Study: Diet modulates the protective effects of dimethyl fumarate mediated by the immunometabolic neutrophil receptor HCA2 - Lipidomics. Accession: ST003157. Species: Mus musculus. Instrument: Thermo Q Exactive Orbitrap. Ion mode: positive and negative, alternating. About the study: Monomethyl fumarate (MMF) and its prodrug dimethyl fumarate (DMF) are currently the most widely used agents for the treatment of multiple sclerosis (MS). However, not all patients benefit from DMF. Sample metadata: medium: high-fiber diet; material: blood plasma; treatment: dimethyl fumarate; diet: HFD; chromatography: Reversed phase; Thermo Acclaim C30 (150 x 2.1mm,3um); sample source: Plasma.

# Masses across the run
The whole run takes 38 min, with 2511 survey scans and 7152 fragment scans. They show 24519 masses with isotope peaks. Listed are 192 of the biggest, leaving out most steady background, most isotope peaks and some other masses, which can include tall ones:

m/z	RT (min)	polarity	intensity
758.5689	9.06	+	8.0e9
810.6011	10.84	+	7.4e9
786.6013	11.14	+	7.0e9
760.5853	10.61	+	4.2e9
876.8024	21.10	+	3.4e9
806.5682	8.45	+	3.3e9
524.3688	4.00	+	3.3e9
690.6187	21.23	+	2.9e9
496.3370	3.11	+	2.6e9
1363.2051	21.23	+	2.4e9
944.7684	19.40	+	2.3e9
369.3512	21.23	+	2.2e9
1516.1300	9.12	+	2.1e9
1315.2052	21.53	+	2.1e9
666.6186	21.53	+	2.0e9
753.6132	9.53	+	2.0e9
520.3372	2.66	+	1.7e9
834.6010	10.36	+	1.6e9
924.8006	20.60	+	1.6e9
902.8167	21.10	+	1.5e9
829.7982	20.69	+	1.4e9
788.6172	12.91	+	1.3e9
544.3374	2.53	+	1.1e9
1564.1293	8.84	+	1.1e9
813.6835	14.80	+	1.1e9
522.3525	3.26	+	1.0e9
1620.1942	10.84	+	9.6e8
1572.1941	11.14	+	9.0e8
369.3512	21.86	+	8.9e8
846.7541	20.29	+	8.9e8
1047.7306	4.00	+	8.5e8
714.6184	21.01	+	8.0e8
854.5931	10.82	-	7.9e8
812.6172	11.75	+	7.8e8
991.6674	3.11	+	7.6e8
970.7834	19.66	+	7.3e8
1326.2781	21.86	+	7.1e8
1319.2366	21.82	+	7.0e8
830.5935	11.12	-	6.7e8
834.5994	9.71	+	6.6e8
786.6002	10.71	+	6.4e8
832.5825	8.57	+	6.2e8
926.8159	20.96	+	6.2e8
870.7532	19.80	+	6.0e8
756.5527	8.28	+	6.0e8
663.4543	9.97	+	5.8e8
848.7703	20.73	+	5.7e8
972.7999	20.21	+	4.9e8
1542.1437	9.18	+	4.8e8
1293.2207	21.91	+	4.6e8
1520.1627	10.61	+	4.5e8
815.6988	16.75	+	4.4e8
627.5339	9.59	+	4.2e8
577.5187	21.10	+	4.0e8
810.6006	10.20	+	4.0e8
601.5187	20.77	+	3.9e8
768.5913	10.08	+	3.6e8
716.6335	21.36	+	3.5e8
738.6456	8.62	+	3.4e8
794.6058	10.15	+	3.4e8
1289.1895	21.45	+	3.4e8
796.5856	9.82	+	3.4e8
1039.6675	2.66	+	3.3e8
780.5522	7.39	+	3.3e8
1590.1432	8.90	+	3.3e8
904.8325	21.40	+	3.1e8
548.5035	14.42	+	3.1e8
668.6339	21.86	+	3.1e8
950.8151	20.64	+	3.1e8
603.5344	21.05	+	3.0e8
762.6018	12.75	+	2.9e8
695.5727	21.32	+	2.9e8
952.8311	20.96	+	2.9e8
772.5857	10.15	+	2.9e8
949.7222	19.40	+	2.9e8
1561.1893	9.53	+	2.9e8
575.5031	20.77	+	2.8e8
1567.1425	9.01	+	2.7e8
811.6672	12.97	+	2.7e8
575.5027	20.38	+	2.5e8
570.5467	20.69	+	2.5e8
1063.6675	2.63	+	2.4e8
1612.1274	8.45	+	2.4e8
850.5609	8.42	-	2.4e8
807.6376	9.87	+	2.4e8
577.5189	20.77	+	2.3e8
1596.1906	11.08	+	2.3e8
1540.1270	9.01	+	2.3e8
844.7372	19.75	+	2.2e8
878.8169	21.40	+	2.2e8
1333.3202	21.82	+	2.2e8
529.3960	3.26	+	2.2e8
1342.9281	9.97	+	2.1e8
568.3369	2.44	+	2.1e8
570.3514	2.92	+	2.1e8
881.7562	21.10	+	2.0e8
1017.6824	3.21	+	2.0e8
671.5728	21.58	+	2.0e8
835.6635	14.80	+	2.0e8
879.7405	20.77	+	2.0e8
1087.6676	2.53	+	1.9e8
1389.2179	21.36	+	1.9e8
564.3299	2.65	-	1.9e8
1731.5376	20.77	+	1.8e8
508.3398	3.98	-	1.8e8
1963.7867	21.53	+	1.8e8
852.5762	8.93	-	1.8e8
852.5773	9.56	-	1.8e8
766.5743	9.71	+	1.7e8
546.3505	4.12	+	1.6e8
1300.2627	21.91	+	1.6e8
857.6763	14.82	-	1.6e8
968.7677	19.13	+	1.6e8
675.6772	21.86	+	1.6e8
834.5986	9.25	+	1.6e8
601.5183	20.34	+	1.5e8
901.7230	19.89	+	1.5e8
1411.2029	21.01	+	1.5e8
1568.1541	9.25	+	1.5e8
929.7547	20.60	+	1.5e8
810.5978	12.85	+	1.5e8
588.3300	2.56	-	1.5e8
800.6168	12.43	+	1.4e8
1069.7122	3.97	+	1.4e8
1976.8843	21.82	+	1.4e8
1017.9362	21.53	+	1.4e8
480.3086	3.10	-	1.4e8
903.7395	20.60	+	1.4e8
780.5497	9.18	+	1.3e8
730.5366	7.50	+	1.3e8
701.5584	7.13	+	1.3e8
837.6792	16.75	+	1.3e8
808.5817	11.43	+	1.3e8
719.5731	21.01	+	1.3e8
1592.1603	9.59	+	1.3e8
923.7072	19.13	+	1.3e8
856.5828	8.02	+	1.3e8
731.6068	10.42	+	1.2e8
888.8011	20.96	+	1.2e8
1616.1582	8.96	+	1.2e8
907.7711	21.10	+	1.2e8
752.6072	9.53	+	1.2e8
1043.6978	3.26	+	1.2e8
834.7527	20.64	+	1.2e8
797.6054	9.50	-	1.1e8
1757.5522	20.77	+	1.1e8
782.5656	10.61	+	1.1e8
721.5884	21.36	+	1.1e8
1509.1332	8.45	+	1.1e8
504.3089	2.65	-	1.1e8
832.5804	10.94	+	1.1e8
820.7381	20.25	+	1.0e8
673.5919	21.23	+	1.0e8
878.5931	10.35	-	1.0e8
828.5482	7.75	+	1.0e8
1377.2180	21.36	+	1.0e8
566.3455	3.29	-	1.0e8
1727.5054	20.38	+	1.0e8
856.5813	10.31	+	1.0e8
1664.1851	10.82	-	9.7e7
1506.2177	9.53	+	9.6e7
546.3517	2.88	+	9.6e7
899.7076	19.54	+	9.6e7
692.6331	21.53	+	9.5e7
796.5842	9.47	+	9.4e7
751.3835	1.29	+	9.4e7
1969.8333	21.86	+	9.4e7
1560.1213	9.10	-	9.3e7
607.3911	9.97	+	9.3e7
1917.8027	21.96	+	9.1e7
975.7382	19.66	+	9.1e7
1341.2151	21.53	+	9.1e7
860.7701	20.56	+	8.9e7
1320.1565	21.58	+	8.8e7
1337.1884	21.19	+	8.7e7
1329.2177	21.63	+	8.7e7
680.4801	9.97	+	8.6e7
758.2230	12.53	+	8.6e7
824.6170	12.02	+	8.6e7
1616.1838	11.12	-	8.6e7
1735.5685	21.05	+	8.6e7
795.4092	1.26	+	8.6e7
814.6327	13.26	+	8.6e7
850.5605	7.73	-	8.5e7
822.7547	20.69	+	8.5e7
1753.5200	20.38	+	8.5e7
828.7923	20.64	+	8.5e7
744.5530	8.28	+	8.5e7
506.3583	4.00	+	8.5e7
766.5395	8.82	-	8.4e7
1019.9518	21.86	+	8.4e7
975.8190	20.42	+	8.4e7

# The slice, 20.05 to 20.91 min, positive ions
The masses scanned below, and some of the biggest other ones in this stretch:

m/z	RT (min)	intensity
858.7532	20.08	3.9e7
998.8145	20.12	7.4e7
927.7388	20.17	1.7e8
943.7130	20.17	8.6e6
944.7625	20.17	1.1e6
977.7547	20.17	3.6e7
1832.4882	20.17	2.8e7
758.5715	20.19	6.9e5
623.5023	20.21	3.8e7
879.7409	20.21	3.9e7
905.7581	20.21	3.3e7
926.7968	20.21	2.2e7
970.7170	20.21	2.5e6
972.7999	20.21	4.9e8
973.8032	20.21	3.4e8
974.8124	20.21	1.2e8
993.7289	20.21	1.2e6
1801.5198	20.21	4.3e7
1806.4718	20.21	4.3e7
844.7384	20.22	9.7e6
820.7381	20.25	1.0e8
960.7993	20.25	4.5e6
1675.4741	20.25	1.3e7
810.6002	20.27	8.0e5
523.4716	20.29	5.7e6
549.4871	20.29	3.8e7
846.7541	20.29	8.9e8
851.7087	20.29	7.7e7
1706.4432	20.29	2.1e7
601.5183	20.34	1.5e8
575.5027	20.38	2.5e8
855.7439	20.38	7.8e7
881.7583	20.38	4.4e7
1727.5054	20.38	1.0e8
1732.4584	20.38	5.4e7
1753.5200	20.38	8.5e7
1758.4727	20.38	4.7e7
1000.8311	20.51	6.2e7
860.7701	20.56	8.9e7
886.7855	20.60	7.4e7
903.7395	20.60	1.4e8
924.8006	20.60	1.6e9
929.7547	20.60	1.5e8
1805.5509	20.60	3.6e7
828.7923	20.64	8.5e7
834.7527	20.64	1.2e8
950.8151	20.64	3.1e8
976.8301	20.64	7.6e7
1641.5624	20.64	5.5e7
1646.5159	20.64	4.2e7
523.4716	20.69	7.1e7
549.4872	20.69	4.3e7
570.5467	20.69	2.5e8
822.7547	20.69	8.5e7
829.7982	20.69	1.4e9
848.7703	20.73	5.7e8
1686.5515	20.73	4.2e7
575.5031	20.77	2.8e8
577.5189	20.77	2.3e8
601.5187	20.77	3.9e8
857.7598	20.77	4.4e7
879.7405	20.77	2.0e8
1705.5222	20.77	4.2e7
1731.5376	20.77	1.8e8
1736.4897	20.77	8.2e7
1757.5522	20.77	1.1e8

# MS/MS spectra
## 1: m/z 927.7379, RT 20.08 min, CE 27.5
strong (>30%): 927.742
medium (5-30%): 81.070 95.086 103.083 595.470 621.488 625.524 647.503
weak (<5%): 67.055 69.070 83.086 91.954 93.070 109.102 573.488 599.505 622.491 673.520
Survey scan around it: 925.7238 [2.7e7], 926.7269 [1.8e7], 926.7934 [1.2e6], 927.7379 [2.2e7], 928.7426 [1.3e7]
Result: Ion formula probably C59H100NaO6+.
Assigned peaks:
67.055: C5H7+
69.070: C5H9+
81.070: C6H9+
83.086: C6H11+
93.070: C7H9+
95.086: C7H11+
109.102: C8H13+
927.742: C59H100NaO6+ (precursor)

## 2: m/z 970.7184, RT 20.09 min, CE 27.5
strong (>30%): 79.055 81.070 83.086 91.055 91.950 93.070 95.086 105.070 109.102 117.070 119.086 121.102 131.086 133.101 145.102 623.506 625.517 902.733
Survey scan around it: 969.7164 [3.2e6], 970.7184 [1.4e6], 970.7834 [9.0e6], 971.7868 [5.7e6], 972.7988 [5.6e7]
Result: By mass alone: 145.102 C11H13+, 131.086 C10H11+, 121.102 C9H13+, 119.086 C9H11+, 117.070 C9H9+, 109.102 C8H13+, 105.070 C8H9+, 95.086 C7H11+, 93.070 C7H9+, 91.055 C7H7+, 83.086 C6H11+, 81.070 C6H9+, 79.055 C6H7+. No confident formula. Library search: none. The spectrum may be mixed.

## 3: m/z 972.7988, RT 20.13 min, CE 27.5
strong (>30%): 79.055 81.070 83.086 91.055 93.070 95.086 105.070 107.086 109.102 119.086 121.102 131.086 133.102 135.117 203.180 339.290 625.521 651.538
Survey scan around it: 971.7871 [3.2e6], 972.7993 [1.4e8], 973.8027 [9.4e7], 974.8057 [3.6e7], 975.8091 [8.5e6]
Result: Lipid: TG 60:10 (C63H102O6, [M+NH4]+). Sum composition; the individual chains are not resolved.
Assigned peaks:
79.055: C6H7+
81.070: C6H9+
83.086: C6H11+
91.055: C7H7+
93.070: C7H9+
95.086: C7H11+
105.070: C8H9+
107.086: C8H11+
109.102: C8H13+
119.086: C9H11+
121.102: C9H13+
131.086: C10H11+
133.102: C10H13+
135.117: C10H15+
203.180: C15H23+
339.290: C21H39O3+
625.521: C41H69O4+
651.538: C43H71O4+

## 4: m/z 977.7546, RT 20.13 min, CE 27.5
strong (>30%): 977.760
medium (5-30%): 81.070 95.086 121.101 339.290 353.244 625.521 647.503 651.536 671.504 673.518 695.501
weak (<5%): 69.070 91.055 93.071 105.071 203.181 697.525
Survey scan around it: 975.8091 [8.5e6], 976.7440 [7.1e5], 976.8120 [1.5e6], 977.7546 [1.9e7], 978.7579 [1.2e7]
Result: Elutes with scan 3, and the two masses fit one molecule, C63H102O6, as [M+NH4]+ there and [M+Na]+ here. The ion is then C63H102NaO6+.
Assigned peaks:
69.070: C5H9+
81.070: C6H9+
91.055: C7H7+
93.071: C7H9+
95.086: C7H11+
105.071: C8H9+
121.101: C9H13+
203.181: C15H23+
353.244: C22H34NaO2+
977.760: C63H102NaO6+ (precursor)

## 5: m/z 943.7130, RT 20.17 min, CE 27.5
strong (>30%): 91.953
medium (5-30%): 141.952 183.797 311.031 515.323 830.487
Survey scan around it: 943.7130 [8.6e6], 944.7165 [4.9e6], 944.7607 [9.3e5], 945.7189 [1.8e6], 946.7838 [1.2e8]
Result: Comes out with scan 1, and together they fit one molecule, C59H100O6, as [M+Na]+ there and [M+K]+ here. That would make the ion C59H100KO6+.

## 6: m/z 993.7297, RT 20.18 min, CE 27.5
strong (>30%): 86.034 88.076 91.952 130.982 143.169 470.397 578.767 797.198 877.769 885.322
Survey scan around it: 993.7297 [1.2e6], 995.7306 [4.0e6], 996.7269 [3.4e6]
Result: Elutes with scan 3, and together they fit one molecule, C63H102O6, as [M+NH4]+ there and [M+K]+ here. So this ion is probably C63H102KO6+.

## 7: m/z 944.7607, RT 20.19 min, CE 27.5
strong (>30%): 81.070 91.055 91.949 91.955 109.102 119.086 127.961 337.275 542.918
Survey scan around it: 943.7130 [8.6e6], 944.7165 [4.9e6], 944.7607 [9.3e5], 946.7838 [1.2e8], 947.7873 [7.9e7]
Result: Ion formula C59H103NNaO6+; adduct and structure open. Another ion of the same compound would help confirm this. The spectrum may be mixed.
Assigned peaks:
81.070: C6H9+
91.055: C7H7+
109.102: C8H13+
119.086: C9H11+
337.275: C21H37O3+

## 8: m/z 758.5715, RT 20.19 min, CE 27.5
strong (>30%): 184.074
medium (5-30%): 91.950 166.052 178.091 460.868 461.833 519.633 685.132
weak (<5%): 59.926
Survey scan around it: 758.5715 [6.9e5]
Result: Lipid: PC 34:2 (C42H80NO8P, [M+H]+).
Assigned peaks:
184.074: C5H15NO4P+

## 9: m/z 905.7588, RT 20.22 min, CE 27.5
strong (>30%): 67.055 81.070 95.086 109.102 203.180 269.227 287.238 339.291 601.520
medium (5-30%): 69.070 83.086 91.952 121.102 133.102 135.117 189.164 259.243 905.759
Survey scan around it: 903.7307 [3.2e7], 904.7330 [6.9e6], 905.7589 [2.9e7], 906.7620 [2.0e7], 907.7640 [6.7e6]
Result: Appears at about the same time as scan 1, and the two masses fit one molecule, C59H100O6, as [M+Na]+ there and [M+H]+ here. So this ion is probably C59H101O6+.
Assigned peaks:
67.055: C5H7+
69.070: C5H9+
81.070: C6H9+
83.086: C6H11+
95.086: C7H11+
109.102: C8H13+
121.102: C9H13+
133.102: C10H13+
135.117: C10H15+
189.164: C14H21+
203.180: C15H23+
259.243: C19H31+
269.227: C20H29+
287.238: C20H31O+
339.291: C21H39O3+
601.520: C39H69O4+
905.759: C59H101O6+ (precursor)

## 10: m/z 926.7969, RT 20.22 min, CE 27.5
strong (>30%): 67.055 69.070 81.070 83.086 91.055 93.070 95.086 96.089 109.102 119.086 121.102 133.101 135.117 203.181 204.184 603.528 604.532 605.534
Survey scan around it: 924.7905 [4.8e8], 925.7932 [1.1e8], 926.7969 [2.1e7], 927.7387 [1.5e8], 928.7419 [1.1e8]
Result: Ion formula probably C59H106NO6+. The selected precursor is its M+2 isotope peak.

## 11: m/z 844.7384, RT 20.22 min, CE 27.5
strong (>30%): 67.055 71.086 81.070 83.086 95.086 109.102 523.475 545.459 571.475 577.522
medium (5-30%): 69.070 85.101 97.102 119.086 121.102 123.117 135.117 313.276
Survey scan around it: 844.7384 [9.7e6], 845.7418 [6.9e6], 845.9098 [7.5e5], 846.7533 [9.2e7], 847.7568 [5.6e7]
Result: Level 3: TG 50:4 | C53H94O6 | [M+NH4]+. Sum composition; the individual chains are not resolved.
Assigned peaks:
67.055: C5H7+
69.070: C5H9+
71.086: C5H11+
81.070: C6H9+
83.086: C6H11+
85.101: C6H13+
95.086: C7H11+
97.102: C7H13+
109.102: C8H13+
119.086: C9H11+
121.102: C9H13+
123.117: C9H15+
135.117: C10H15+
313.276: C19H37O3+
523.475: C33H63O4+
545.459: C35H61O4+
571.475: C37H63O4+
577.522: C37H69O4+

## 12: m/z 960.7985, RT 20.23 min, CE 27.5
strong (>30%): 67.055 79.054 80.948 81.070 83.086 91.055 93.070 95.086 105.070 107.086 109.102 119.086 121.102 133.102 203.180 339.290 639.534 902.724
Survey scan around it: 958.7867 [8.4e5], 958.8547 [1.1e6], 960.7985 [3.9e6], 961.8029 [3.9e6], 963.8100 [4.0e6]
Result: Ion formula probably C62H106NO6+. This scan alone may not settle the call.
Assigned peaks:
67.055: C5H7+
79.054: C6H7+
81.070: C6H9+
83.086: C6H11+
91.055: C7H7+
93.070: C7H9+
95.086: C7H11+
105.070: C8H9+
107.086: C8H11+
109.102: C8H13+
119.086: C9H11+
121.102: C9H13+
133.102: C10H13+
203.180: C15H23+
339.290: C21H39O3+
639.534: C42H71O4+
902.724: C58H96NO6+ (C4H10 lost)

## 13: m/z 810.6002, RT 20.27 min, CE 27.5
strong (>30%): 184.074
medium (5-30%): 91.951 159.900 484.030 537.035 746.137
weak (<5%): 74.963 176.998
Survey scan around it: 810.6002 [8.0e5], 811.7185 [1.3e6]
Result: [M+H]+ of PC 38:4, C46H84NO8P (rule-based lipid annotation).
Assigned peaks:
184.074: C5H15NO4P+

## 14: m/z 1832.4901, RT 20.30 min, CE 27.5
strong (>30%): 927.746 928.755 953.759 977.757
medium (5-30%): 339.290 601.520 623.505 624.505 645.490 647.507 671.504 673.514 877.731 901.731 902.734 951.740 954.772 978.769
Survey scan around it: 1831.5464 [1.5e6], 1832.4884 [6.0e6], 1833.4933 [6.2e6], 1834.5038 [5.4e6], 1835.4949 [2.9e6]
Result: Comes out with scan 9, and together they fit one molecule, C59H100O6, as [M+H]+ there and [2M+Na]+ here. The ion is then C118H200NaO12+.

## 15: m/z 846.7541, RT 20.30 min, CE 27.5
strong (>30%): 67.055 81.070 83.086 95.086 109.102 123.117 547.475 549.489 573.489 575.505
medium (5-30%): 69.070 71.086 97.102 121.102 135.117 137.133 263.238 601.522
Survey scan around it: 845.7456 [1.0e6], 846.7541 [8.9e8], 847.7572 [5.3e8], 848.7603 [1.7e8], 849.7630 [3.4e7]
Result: triacylglycerol; TG 50:3; C53H96O6; [M+NH4]+. Only the total of carbons and double bonds is known.
Assigned peaks:
67.055: C5H7+
69.070: C5H9+
71.086: C5H11+
81.070: C6H9+
83.086: C6H11+
95.086: C7H11+
97.102: C7H13+
109.102: C8H13+
121.102: C9H13+
123.117: C9H15+
135.117: C10H15+
137.133: C10H17+
263.238: C18H31O+
547.475: C35H63O4+
549.489: C35H65O4+
573.489: C37H65O4+
575.505: C37H67O4+
601.522: C39H69O4+

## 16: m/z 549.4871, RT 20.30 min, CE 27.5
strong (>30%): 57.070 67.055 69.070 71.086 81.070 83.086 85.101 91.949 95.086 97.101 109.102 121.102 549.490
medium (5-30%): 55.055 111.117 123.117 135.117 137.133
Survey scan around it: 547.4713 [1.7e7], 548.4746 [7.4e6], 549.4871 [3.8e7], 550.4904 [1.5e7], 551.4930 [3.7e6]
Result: Ion formula C35H65O4+; adduct and structure open. Class: Glycerolipids.
Assigned peaks:
55.055: C4H7+
57.070: C4H9+
67.055: C5H7+
69.070: C5H9+
71.086: C5H11+
81.070: C6H9+
83.086: C6H11+
85.101: C6H13+
95.086: C7H11+
97.101: C7H13+
109.102: C8H13+
111.117: C8H15+
121.102: C9H13+
123.117: C9H15+
135.117: C10H15+
137.133: C10H17+
549.490: C35H65O4+ (precursor)

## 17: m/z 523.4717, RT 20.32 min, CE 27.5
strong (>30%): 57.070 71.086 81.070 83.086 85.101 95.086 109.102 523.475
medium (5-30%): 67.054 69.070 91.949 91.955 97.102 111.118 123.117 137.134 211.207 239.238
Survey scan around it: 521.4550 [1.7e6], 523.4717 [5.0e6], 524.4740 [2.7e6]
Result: C33H63O4+; most likely C33H64O5 as [M+H-H2O]+. No structure assigned.
Assigned peaks:
57.070: C4H9+
67.054: C5H7+
69.070: C5H9+
71.086: C5H11+
81.070: C6H9+
83.086: C6H11+
85.101: C6H13+
95.086: C7H11+
97.102: C7H13+
109.102: C8H13+
111.118: C8H15+
123.117: C9H15+
137.134: C10H17+
211.207: C14H27O+
239.238: C16H31O+
523.475: C33H63O4+ (precursor)

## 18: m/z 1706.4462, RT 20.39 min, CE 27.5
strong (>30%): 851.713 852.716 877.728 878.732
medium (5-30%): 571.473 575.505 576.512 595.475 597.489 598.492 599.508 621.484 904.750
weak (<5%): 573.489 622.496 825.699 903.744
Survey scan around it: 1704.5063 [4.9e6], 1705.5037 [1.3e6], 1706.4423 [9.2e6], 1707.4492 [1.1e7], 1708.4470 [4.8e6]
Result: Ion formula probably C110H193O12+. Another ion of the same compound would help confirm this. Some main peaks are unassigned, so the spectrum may be mixed.

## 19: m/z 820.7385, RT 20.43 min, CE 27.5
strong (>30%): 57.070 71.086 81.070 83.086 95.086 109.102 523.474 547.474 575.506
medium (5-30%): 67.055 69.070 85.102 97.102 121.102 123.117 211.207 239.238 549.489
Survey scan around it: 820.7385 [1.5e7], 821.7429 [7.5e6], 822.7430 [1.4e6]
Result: triacylglycerol; TG 48:2; C51H94O6; [M+NH4]+.
Assigned peaks:
57.070: C4H9+
67.055: C5H7+
69.070: C5H9+
71.086: C5H11+
81.070: C6H9+
83.086: C6H11+
85.102: C6H13+
95.086: C7H11+
97.102: C7H13+
109.102: C8H13+
121.102: C9H13+
123.117: C9H15+
211.207: C14H27O+
239.238: C16H31O+
523.474: C33H63O4+
547.474: C35H63O4+
549.489: C35H65O4+
575.506: C37H67O4+

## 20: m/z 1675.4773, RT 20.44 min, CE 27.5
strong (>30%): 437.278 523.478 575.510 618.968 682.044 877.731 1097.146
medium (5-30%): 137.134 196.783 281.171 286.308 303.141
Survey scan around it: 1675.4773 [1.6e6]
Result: Ion formula probably C106H196NO12+. Another ion of the same compound would help confirm this. Some main peaks are unassigned, so the spectrum may be mixed.

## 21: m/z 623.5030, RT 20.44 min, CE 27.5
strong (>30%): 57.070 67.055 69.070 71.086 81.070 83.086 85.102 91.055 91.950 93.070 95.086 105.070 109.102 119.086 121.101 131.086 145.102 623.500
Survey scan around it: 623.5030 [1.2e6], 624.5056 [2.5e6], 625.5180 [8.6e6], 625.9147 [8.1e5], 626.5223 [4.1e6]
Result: By mass alone: 145.102 C11H13+, 131.086 C10H11+, 119.086 C9H11+, 109.102 C8H13+, 105.070 C8H9+, 95.086 C7H11+, 93.070 C7H9+, 91.055 C7H7+, 85.102 C6H13+, 83.086 C6H11+, 81.070 C6H9+, 71.086 C5H11+, 69.070 C5H9+, 67.055 C5H7+, 57.070 C4H9+. No confident formula. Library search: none.

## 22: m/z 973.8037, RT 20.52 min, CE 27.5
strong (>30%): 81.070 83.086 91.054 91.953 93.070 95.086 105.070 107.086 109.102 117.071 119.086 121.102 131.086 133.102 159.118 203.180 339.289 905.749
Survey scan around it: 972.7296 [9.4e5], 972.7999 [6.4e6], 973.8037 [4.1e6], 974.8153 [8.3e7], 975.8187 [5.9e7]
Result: Ion formula C63H106NO6+; adduct and structure open. Class: Glycerolipids. The selected precursor is its M+1 isotope peak.

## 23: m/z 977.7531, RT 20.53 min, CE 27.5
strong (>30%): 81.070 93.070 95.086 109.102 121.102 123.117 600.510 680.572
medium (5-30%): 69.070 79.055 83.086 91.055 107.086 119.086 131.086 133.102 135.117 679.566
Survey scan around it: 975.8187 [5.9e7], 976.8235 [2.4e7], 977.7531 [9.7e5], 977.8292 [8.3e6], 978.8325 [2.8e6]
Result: This mass peaks at the same time as that of scan 3, and the two masses fit one molecule, C63H102O6, as [M+NH4]+ there and [M+Na]+ here. The ion is then C63H102NaO6+.
Assigned peaks:
69.070: C5H9+
79.055: C6H7+
81.070: C6H9+
83.086: C6H11+
91.055: C7H7+
93.070: C7H9+
95.086: C7H11+
107.086: C8H11+
109.102: C8H13+
119.086: C9H11+
121.102: C9H13+
123.117: C9H15+
131.086: C10H11+
133.102: C10H13+
135.117: C10H15+

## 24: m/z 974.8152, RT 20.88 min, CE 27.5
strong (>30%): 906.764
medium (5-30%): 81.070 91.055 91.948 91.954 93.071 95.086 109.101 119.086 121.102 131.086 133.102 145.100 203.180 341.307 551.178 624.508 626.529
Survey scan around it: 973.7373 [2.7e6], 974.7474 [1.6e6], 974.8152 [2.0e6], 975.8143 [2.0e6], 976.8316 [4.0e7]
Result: Ion formula C63H108NO6+; adduct and structure open.
Assigned peaks:
81.070: C6H9+
91.055: C7H7+
93.071: C7H9+
95.086: C7H11+
109.101: C8H13+
119.086: C9H11+
121.102: C9H13+
131.086: C10H11+
133.102: C10H13+
145.100: C11H13+
203.180: C15H23+
341.307: C21H41O3+
906.764: C58H100NO6+ (C5H8 lost)

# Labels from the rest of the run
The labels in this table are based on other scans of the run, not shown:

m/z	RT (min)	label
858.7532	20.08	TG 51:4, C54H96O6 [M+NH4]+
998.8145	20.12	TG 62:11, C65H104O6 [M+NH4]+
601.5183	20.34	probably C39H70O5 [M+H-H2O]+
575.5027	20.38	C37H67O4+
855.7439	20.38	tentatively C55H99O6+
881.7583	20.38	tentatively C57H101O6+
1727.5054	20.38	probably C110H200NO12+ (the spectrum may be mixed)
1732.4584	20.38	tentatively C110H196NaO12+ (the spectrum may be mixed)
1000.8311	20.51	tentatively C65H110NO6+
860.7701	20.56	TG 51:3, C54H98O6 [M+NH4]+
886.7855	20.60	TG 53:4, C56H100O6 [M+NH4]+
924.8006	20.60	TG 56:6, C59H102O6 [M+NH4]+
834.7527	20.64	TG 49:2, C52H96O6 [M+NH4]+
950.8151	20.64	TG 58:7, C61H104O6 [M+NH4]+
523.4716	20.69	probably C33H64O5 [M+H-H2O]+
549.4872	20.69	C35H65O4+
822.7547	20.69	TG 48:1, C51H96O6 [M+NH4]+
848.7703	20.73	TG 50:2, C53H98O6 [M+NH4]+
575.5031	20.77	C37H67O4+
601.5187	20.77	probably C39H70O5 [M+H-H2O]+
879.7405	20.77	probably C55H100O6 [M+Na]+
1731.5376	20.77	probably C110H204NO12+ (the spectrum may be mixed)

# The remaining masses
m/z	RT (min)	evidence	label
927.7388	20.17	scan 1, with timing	probably [M+Na]+ of the molecule that gives 905.7581 (C59H100O6)
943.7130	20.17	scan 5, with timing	probably [M+K]+ of the molecule that gives 905.7581 (C59H100O6)
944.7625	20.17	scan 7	probably C59H103NNaO6+ (the spectrum may be mixed)
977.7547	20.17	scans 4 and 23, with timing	probably [M+Na]+ of the molecule that gives 972.7999 (TG 60:10)
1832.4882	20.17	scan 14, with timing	probably [2M+Na]+ of the molecule that gives 905.7581 (C59H100O6)
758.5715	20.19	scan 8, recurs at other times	PC 34:2, C42H80NO8P [M+H]+ (perhaps background, or a peak's tail)
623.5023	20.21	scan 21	unlabelled
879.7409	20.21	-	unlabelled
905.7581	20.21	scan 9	probably C59H100O6 [M+H]+
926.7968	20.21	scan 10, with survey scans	probably an isotope peak of 922.7847
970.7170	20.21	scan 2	unlabelled
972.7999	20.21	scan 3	TG 60:10, C63H102O6 [M+NH4]+
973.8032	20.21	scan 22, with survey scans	probably an isotope peak of 972.7999
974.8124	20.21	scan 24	C63H108NO6+
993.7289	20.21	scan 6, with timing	probably [M+K]+ of the molecule that gives 972.7999 (TG 60:10)
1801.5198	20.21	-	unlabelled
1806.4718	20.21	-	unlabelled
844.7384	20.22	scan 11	TG 50:4, C53H94O6 [M+NH4]+
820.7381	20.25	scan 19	TG 48:2, C51H94O6 [M+NH4]+
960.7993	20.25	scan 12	tentatively C62H106NO6+
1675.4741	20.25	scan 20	tentatively C106H196NO12+ (the spectrum may be mixed)
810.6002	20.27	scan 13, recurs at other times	PC 38:4, C46H84NO8P [M+H]+ (perhaps background, or a peak's tail)
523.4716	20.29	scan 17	probably C33H64O5 [M+H-H2O]+
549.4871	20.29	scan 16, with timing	C35H65O4+, probably an in-source fragment of the molecule that gives 820.7381 (TG 48:2)
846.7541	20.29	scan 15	TG 50:3, C53H96O6 [M+NH4]+
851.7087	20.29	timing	probably [M+Na]+ of the molecule that gives 846.7541 (TG 50:3)
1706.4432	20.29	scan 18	tentatively C110H193O12+ (the spectrum may be mixed)
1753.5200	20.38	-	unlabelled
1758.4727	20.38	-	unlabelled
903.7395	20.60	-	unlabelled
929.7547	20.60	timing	probably [M+Na]+ of the molecule that gives 924.8006 (TG 56:6)
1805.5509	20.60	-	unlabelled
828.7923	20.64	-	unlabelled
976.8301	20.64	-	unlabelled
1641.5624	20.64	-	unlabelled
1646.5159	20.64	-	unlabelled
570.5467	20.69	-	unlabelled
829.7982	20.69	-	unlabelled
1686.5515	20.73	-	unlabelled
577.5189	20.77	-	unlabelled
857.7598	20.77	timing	probably [M+H]+ of the molecule that gives 879.7405 (C55H100O6)
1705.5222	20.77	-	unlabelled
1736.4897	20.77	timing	probably [2M+Na]+ of the molecule that gives 879.7405 (C55H100O6)
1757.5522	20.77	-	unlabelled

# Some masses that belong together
- At 20.21 min, 3 masses probably come from one molecule, TG 60:10 (C63H102O6): 972.7999 [M+NH4]+, 977.7547 [M+Na]+ and 993.7289 [M+K]+.
- At 20.21 min, 4 masses probably come from one molecule, C59H100O6: 905.7581 [M+H]+, 927.7388 [M+Na]+, 943.7130 [M+K]+ and 1832.4882 [2M+Na]+.
- At 20.25 min, 2 masses probably come from one molecule, TG 48:2 (C51H94O6): 820.7381 [M+NH4]+ and 549.4871 fragment.
- At 20.29 min, 2 masses probably come from one molecule, TG 50:3 (C53H96O6): 846.7541 [M+NH4]+ and 851.7087 [M+Na]+.
- At 20.60 min, 2 masses probably come from one molecule, TG 56:6 (C59H102O6): 924.8006 [M+NH4]+ and 929.7547 [M+Na]+.
- At 20.77 min, 3 masses probably come from one molecule, C55H100O6: 879.7405 [M+Na]+, 857.7598 [M+H]+ and 1736.4897 [2M+Na]+.